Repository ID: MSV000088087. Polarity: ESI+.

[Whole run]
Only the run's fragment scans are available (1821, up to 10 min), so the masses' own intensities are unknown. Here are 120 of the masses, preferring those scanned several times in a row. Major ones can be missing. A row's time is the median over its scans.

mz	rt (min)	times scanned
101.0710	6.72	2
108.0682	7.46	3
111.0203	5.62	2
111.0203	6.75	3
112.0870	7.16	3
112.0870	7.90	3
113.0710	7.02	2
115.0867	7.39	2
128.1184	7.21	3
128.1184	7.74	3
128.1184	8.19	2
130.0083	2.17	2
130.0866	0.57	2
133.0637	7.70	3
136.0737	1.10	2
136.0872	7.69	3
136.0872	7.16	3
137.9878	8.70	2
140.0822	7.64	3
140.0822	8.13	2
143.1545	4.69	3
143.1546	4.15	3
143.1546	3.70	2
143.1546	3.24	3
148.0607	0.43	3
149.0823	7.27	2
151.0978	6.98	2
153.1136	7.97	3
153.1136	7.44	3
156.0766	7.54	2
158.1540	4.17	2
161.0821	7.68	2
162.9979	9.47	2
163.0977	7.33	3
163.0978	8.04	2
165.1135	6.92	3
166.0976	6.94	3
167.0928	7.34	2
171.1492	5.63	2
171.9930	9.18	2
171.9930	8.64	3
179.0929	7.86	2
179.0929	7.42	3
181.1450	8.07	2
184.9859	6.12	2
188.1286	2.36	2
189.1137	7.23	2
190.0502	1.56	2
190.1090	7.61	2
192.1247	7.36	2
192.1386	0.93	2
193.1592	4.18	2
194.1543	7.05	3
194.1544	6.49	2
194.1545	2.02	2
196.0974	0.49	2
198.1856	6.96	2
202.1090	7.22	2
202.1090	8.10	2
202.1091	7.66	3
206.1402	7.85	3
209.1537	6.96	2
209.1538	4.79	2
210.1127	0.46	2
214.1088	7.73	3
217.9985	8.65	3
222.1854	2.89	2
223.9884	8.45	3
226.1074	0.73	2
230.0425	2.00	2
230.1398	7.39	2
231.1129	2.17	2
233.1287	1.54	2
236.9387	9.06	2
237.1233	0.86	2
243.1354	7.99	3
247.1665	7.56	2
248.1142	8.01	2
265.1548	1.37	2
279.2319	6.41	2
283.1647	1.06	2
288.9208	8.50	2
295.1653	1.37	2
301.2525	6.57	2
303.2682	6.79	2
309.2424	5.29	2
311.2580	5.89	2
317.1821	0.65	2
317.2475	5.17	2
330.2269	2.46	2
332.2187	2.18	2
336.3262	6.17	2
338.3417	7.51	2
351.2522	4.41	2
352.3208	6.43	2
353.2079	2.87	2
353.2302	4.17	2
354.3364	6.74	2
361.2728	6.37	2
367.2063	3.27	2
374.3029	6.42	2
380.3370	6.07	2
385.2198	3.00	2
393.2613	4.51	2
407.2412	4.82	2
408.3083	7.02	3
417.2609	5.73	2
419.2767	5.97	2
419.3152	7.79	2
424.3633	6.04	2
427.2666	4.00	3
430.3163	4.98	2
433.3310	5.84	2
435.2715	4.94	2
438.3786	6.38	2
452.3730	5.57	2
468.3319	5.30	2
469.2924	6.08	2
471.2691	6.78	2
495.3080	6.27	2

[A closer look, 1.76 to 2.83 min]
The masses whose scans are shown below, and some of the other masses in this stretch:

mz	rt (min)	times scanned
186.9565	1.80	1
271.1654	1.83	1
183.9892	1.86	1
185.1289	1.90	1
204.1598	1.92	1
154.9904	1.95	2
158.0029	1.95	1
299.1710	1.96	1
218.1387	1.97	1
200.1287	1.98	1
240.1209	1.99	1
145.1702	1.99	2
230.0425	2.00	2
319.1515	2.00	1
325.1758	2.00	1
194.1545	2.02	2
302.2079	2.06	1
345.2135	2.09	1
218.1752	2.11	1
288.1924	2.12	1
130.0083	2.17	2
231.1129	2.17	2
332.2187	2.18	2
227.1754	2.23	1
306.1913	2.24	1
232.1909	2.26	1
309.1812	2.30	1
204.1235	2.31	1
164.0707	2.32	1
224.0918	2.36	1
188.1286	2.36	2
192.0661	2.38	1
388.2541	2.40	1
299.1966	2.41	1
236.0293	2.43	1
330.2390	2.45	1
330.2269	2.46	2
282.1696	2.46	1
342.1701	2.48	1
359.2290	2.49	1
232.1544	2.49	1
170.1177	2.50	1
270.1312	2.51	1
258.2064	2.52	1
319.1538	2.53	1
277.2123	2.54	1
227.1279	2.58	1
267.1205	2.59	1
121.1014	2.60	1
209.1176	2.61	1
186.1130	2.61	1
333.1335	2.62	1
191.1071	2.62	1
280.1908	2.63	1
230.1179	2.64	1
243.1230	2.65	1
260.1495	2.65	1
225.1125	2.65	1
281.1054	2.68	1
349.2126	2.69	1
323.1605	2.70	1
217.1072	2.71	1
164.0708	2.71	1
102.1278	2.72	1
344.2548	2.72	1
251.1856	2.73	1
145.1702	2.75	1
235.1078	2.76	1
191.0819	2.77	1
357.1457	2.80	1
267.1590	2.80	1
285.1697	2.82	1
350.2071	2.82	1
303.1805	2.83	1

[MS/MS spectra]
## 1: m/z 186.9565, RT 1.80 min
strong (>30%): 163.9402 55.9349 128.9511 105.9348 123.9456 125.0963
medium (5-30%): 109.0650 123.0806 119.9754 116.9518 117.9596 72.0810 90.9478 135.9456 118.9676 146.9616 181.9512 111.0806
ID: Reads as inorganic or metal-containing ion.

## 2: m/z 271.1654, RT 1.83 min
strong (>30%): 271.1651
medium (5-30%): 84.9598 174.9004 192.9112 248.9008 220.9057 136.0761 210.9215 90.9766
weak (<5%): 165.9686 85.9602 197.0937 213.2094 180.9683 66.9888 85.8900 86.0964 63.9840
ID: Reads as inorganic or metal-containing ion.

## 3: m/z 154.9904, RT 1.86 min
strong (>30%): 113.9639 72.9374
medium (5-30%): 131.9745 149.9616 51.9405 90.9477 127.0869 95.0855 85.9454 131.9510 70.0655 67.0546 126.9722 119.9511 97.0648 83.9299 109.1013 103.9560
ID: Reads as inorganic or metal-containing ion.

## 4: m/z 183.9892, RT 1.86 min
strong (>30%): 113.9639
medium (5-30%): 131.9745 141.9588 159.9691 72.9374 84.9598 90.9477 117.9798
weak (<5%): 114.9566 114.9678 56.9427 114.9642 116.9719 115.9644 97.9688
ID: Reads as inorganic or metal-containing ion.

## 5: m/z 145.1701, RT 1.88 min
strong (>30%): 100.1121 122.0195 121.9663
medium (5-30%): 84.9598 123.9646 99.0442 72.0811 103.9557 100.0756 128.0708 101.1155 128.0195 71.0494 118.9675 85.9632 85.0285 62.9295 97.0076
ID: Likely formula C8H20N2 ([M+H]+, ion C8H21N2+). Some main peaks are unassigned, so the spectrum may be mixed.

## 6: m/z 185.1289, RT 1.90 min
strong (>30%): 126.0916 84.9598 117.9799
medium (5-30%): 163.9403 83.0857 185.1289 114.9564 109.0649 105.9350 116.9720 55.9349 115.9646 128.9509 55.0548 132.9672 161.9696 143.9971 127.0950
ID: Composition C9H17N2O2+; not identified further. This scan alone may not settle the call. Some main peaks are unassigned, so the spectrum may be mixed.

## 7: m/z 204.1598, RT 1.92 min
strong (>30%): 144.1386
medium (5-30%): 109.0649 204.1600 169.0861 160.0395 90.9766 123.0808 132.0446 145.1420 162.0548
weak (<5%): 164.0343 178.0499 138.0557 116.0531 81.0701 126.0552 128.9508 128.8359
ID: Best ion formula, uncertain: C10H22NO3+.
Assigned peaks:
  109.0649 C7H9O+
  123.0808 C8H11O+
  144.1386 C8H18NO+
  204.1600 C10H22NO3+ (precursor)

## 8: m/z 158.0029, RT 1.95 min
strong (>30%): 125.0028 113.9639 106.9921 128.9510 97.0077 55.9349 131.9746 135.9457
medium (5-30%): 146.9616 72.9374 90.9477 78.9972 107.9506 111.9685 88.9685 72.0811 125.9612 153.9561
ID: Reads as iron adduct ion (FeC5H10O2+). This scan alone may not settle the call.

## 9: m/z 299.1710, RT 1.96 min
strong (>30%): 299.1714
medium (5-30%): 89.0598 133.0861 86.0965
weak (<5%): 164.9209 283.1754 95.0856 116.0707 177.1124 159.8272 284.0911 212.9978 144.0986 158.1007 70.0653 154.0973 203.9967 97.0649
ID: Formula candidates: C13H23N4O4+, score 0.15. Low-mass fragments fit 154.0973 C7H12N3O+, 133.0861 C6H13O3+, 116.0707 C5H10NO2+, 97.0649 C6H9O+, 95.0856 C7H11+, 89.0598 C4H9O2+, 86.0965 C5H12N+, 70.0653 C4H8N+. Commonly read as 133.0861 (polyethylene glycol unit), 89.0598 (polyethylene glycol unit), 86.0965 (leucine or isoleucine immonium), though other structures fit.

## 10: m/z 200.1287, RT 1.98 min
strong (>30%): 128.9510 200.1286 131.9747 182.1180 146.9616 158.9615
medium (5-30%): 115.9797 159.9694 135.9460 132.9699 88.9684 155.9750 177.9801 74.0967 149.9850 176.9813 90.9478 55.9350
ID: Best ion formula, uncertain: C10H18NO3+. Some main peaks are unassigned, so the spectrum may be mixed.

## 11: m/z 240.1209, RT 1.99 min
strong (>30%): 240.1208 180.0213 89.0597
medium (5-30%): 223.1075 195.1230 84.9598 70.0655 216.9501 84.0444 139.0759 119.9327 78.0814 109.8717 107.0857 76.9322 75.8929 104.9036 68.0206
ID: Composition C10H19NNaO4+; not identified further. This ion alone may not settle the call.

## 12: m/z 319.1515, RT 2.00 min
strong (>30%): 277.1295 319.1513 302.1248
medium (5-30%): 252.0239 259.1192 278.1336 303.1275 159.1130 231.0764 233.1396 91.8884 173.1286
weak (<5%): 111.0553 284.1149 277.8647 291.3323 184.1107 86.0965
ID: Best ion formula, uncertain: C14H19N6O3+.
Assigned peaks:
  111.0553 C5H7N2O+
  159.1130 C7H15N2O2+
  231.0764 C12H11N2O3+
  233.1396 C12H17N4O+
  259.1192 C13H15N4O2+
  277.1295 C13H17N4O3+
  284.1149 C14H14N5O2+
  302.1248 C14H16N5O3+
  319.1513 C14H19N6O3+ (precursor)

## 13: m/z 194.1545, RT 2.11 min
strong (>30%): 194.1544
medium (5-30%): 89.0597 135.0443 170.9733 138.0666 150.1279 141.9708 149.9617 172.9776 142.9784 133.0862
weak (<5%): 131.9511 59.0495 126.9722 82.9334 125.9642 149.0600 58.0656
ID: Low-mass fragments fit 150.1279 C10H16N+, 59.0495 C3H7O+, 58.0656 C3H8N+.

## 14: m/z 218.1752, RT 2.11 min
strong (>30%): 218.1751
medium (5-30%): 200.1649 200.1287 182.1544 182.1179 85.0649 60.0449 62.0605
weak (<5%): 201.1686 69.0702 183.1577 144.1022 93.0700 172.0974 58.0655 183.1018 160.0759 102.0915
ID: Likely formula C11H23NO3 ([M+H]+, ion C11H24NO3+).
Assigned peaks:
  58.0655 C3H8N+
  60.0449 C2H6NO+
  62.0605 C2H8NO+
  69.0702 C5H9+
  85.0649 C5H9O+
  93.0700 C7H9+
  102.0915 C5H12NO+
  144.1022 C7H14NO2+
  182.1544 C11H20NO+
  200.1649 C11H22NO2+
  218.1751 C11H24NO3+ (precursor)
Structure candidates for C11H23NO3 [M+H]+, most likely first:
  CCCCCCC(O)CC(=O)NCCO (in silico): 9%
  6-(5-hydroxypentylamino)hexanoic acid, O=C(O)CCCCCNCCCCCO: 4%
  something else: 87%

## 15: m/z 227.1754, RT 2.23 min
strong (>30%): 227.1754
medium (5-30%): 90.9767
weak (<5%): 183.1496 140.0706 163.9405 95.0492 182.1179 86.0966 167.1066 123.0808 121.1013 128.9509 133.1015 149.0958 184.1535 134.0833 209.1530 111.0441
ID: Best ion formula, uncertain: C12H23N2O2+.

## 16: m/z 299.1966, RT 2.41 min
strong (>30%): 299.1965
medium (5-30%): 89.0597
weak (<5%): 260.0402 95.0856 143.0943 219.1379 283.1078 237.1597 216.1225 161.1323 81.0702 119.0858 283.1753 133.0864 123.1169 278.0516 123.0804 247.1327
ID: Best ion formula, uncertain: C15H27N2O4+. This ion alone may not settle the call.
Assigned peaks:
  81.0702 C6H9+
  95.0856 C7H11+
  119.0858 C9H11+
  123.0804 C8H11O+
  123.1169 C9H15+
  161.1323 C12H17+
  216.1225 C10H18NO4+
  219.1379 C14H19O2+
  237.1597 C13H21N2O2+
  299.1965 C15H27N2O4+ (precursor)

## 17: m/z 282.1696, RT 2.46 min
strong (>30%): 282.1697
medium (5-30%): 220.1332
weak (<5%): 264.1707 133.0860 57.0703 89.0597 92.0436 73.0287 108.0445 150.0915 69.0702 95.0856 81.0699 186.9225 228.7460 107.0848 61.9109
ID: Best ion formula, uncertain: C15H24NO4+.
Assigned peaks:
  57.0703 C4H9+
  69.0702 C5H9+
  73.0287 C3H5O2+
  81.0699 C6H9+
  95.0856 C7H11+
  107.0848 C8H11+
  108.0445 C6H6NO+
  150.0915 C9H12NO+
  220.1332 C13H18NO2+
  282.1697 C15H24NO4+ (precursor)

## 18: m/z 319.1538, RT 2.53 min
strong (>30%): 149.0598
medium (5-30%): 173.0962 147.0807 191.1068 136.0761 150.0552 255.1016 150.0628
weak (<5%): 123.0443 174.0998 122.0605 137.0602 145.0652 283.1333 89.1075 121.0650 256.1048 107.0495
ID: Best ion formula, uncertain: C18H23O5+.
Assigned peaks:
  123.0443 C7H7O2+
  137.0602 C8H9O2+
  145.0652 C10H9O+
  147.0807 C10H11O+
  149.0598 C9H9O2+
  173.0962 C12H13O+
  191.1068 C12H15O2+
  255.1016 C16H15O3+

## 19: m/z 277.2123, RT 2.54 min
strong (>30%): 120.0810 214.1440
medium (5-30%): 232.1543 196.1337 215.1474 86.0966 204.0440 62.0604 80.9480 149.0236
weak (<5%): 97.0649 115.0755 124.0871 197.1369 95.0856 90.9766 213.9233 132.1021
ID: Formula candidates: C13H29N2O4+, score 0.44. Neutral losses: C2H7N to 232.1543. Low-mass fragments fit 86.0966 C5H12N+, 62.0604 C2H8NO+.

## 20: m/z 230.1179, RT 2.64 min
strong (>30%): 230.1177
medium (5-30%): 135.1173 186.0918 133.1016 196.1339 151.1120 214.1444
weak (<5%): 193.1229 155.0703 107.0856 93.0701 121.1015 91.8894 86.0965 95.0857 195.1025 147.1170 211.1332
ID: Formula candidates: C14H16NO2+, score 0.38. Low-mass fragments fit 151.1120 C10H15O+, 147.1170 C11H15+, 135.1173 C10H15+, 133.1016 C10H13+, 121.1015 C9H13+, 107.0856 C8H11+, 95.0857 C7H11+, 93.0701 C7H9+.

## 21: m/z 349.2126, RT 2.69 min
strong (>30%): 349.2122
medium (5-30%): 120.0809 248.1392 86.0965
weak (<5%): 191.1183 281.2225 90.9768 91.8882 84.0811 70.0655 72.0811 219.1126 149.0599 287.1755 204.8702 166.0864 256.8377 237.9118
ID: Likely formula C19H28N2O4 ([M+H]+, ion C19H29N2O4+).
Assigned peaks:
  70.0655 C4H8N+
  72.0811 C4H10N+
  84.0811 C5H10N+
  86.0965 C5H12N+
  120.0809 C8H10N+
  149.0599 C9H9O2+
  166.0864 C9H12NO2+
  191.1183 C11H15N2O+
  219.1126 C12H15N2O2+
  287.1755 C17H23N2O2+
  349.2122 C19H29N2O4+ (precursor)
Structure candidates for C19H28N2O4 [M+H]+, most likely first:
  CCCC(=O)NC(CC(C)C)C(=O)NC(Cc1ccccc1)C(=O)O: 24%
  CC(C)CC(NC(=O)C(C)C)C(=O)NC(Cc1ccccc1)C(=O)O (in silico): 8%
  CCCC(=O)NC(C(=O)NC(Cc1ccccc1)C(=O)O)C(C)CC: 5%
  something else: 63%

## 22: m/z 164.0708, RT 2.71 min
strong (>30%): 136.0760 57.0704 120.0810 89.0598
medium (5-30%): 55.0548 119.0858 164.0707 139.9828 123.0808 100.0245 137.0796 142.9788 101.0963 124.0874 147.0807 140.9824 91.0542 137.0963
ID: Composition C9H10NO2+; not identified further.

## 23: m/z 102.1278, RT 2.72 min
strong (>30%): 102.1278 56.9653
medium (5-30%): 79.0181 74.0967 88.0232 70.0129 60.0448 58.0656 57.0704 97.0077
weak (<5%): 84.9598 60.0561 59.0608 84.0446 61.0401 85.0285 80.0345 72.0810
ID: Likely formula C6H15N ([M+H]+, ion C6H16N+).

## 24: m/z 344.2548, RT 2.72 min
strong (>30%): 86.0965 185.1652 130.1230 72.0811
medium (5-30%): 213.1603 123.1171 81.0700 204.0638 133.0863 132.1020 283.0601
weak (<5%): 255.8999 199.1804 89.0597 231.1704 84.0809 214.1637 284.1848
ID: Likely formula C17H33N3O4 ([M+H]+, ion C17H34N3O4+). Likely class: Polypeptides.
Assigned peaks:
  72.0811 C4H10N+
  81.0700 C6H9+
  84.0809 C5H10N+
  86.0965 C5H12N+
  123.1171 C9H15+
  130.1230 C7H16NO+
  132.1020 C6H14NO2+
  185.1652 C10H21N2O+
  199.1804 C11H23N2O+
  213.1603 C11H21N2O2+
  231.1704 C11H23N2O3+
Structure candidates for C17H33N3O4 [M+H]+, most likely first:
  Val-Ile-Ile, CCC(C)C(NC(=O)C(NC(=O)C(N)C(C)C)C(C)CC)C(=O)O: 6%
  Val-Ile-Leu, CCC(C)C(NC(=O)C(N)C(C)C)C(=O)NC(CC(C)C)C(=O)O: 4%
  Val-Leu-Ile, CCC(C)C(NC(=O)C(CC(C)C)NC(=O)C(N)C(C)C)C(=O)O: 3%
  something else: 87%

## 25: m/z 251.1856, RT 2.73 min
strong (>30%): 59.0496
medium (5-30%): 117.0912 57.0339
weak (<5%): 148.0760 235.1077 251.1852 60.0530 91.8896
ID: Tentatively Tetrapropylene glycol, CC(O)COC(C)COC(C)COC(C)CO (C12H26O5, [M+H]+).
Assigned peaks:
  57.0339 C3H5O+
  59.0496 C3H7O+
  117.0912 C6H13O2+
  251.1852 C12H27O5+ (precursor)
Structure candidates for C12H26O5 [M+H]+, most likely first:
  Tetrapropylene glycol, CC(O)COC(C)COC(C)COC(C)CO: 51%
  CC(O)COCC(C)OC(C)COCC(C)O: 7%
  1-[2-[2-(2-hydroxypropoxy)propoxy]propoxy]propan-2-ol, CC(O)COCC(C)OCC(C)OCC(C)O: 6%
  3-[3-[3-(3-hydroxypropoxy)propoxy]propoxy]propan-1-ol, OCCCOCCCOCCCOCCCO: 4%
  something else: 32%

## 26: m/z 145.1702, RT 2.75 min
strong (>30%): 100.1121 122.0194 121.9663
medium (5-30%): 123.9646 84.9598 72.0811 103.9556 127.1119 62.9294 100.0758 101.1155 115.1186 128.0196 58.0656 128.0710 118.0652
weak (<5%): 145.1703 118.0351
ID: Likely formula C8H20N2 ([M+H]+, ion C8H21N2+). Some main peaks are unassigned, so the spectrum may be mixed.

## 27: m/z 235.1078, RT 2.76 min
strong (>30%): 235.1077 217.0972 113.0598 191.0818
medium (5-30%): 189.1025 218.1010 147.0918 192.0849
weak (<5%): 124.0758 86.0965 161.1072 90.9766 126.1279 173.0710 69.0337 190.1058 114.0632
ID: Tentatively 4-(2-hydroxyethyl)-6,7-dimethyl-1H-quinoxaline-2,3-dione, Cc1cc2[nH]c(=O)c(=O)n(CCO)c2cc1C (C12H14N2O3, [M+H]+).
Assigned peaks:
  113.0598 C6H9O2+
  124.0758 C7H10NO+
  147.0918 C9H11N2+
  161.1072 C10H13N2+
  189.1025 C11H13N2O+
  191.0818 C10H11N2O2+
  217.0972 C12H13N2O2+
  235.1077 C12H15N2O3+ (precursor)
Structure candidates for C12H14N2O3 [M+H]+, most likely first:
  4-(2-hydroxyethyl)-6,7-dimethyl-1H-quinoxaline-2,3-dione, Cc1cc2[nH]c(=O)c(=O)n(CCO)c2cc1C: 52%
  something else: 48%

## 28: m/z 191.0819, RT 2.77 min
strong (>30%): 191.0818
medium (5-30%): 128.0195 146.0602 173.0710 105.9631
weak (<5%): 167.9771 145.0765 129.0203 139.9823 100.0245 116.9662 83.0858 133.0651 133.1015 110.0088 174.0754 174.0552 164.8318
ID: Best ion formula, uncertain: C10H11N2O2+. May be an in-source fragment.

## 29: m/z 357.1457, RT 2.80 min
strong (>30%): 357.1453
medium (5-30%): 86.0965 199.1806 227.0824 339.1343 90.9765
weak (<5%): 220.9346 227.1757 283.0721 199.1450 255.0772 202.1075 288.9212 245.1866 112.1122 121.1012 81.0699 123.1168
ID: Formula candidates: C14H26N2NaO5S+, score 0.45. Neutral losses: H2O to 339.1343. Low-mass fragments fit 123.1168 C9H15+, 121.1012 C9H13+, 112.1122 C7H14N+, 86.0965 C5H12N+, 81.0699 C6H9+. Commonly read as 86.0965 (leucine or isoleucine immonium), though other structures fit.

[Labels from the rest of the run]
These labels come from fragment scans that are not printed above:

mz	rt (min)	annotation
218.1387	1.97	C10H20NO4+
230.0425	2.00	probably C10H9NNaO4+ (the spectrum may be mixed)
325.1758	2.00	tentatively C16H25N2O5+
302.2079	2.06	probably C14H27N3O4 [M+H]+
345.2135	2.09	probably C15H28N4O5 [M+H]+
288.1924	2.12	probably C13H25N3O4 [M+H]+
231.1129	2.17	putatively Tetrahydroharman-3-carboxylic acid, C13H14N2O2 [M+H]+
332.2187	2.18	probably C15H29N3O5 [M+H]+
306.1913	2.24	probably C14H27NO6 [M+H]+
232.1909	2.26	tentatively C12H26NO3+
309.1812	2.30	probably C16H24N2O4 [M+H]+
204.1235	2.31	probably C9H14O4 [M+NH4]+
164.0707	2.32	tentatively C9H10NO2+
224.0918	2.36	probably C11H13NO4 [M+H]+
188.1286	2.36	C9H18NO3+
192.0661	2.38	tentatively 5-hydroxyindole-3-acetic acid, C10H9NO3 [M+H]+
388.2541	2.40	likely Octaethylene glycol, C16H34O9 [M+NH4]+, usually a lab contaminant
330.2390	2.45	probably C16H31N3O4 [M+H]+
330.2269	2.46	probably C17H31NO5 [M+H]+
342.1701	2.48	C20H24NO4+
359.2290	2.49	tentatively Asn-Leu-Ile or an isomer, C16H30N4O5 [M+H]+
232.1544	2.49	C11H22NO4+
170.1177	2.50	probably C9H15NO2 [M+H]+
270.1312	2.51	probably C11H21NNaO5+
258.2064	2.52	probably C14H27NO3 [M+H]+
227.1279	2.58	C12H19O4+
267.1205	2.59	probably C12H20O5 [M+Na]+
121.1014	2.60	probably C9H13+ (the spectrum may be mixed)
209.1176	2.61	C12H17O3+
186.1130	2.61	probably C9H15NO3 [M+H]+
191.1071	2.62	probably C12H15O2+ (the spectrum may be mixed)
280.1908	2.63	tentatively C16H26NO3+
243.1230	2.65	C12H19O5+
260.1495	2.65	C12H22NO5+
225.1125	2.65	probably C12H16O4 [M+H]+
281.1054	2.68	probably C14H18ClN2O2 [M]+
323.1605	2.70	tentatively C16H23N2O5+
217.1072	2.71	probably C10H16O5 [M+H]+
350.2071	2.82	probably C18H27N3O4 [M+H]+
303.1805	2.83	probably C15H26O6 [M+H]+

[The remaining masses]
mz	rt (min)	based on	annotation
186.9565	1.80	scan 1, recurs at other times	probably an inorganic or metal-containing ion (perhaps background, or a peak's tail)
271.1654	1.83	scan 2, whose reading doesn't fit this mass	unknown
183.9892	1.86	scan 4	probably an inorganic or metal-containing ion
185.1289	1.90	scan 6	probably C9H17N2O2+ (the spectrum may be mixed)
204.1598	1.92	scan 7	tentatively C10H22NO3+
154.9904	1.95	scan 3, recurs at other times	probably an inorganic or metal-containing ion (perhaps background, or a peak's tail)
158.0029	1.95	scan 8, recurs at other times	probably an iron adduct ion (perhaps background, or a peak's tail)
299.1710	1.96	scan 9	unknown
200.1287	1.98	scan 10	tentatively C10H18NO3+ (the spectrum may be mixed)
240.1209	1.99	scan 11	probably C10H19NNaO4+
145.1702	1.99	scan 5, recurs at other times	probably C8H20N2 [M+H]+ (the spectrum may be mixed) (perhaps background, or a peak's tail)
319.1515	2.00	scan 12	tentatively C14H19N6O3+
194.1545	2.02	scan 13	unknown
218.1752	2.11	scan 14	probably C11H23NO3 [M+H]+
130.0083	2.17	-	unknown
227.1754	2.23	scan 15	tentatively C12H23N2O2+
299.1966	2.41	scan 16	tentatively C15H27N2O4+
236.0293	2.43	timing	probably [M+2Na-H]+ of the molecule that gives 192.0661 (tentatively 5-hydroxyindole-3-acetic acid)
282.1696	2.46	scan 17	tentatively C15H24NO4+
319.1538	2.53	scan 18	tentatively C18H23O5+
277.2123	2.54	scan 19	unknown
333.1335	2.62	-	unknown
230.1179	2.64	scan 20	unknown
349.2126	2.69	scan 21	probably C19H28N2O4 [M+H]+
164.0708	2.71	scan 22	probably C9H10NO2+
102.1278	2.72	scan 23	probably C6H15N [M+H]+
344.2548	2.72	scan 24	probably C17H33N3O4 [M+H]+
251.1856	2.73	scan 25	tentatively Tetrapropylene glycol, C12H26O5 [M+H]+, usually a lab contaminant
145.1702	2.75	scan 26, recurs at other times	probably C8H20N2 [M+H]+ (the spectrum may be mixed) (perhaps background, or a peak's tail)
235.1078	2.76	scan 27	tentatively 4-(2-hydroxyethyl)-6,7-dimethyl-1H-quinoxaline-2,3-dione, C12H14N2O3 [M+H]+
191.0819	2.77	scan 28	tentatively C10H11N2O2+
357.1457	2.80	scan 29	unknown
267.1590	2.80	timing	probably [M+H-2H2O]+ of the molecule that gives 303.1805 (C15H26O6)
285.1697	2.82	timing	probably [M+H-H2O]+ of the molecule that gives 303.1805 (C15H26O6)

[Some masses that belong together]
- At 2.38 min, 2 masses probably come from one molecule, tentatively 5-hydroxyindole-3-acetic acid (C10H9NO3): 192.0661 [M+H]+ and 236.0293 [M+2Na-H]+.
- At 2.83 min, 3 masses probably come from one molecule, C15H26O6: 303.1805 [M+H]+, 285.1697 [M+H-H2O]+ and 267.1590 [M+H-2H2O]+.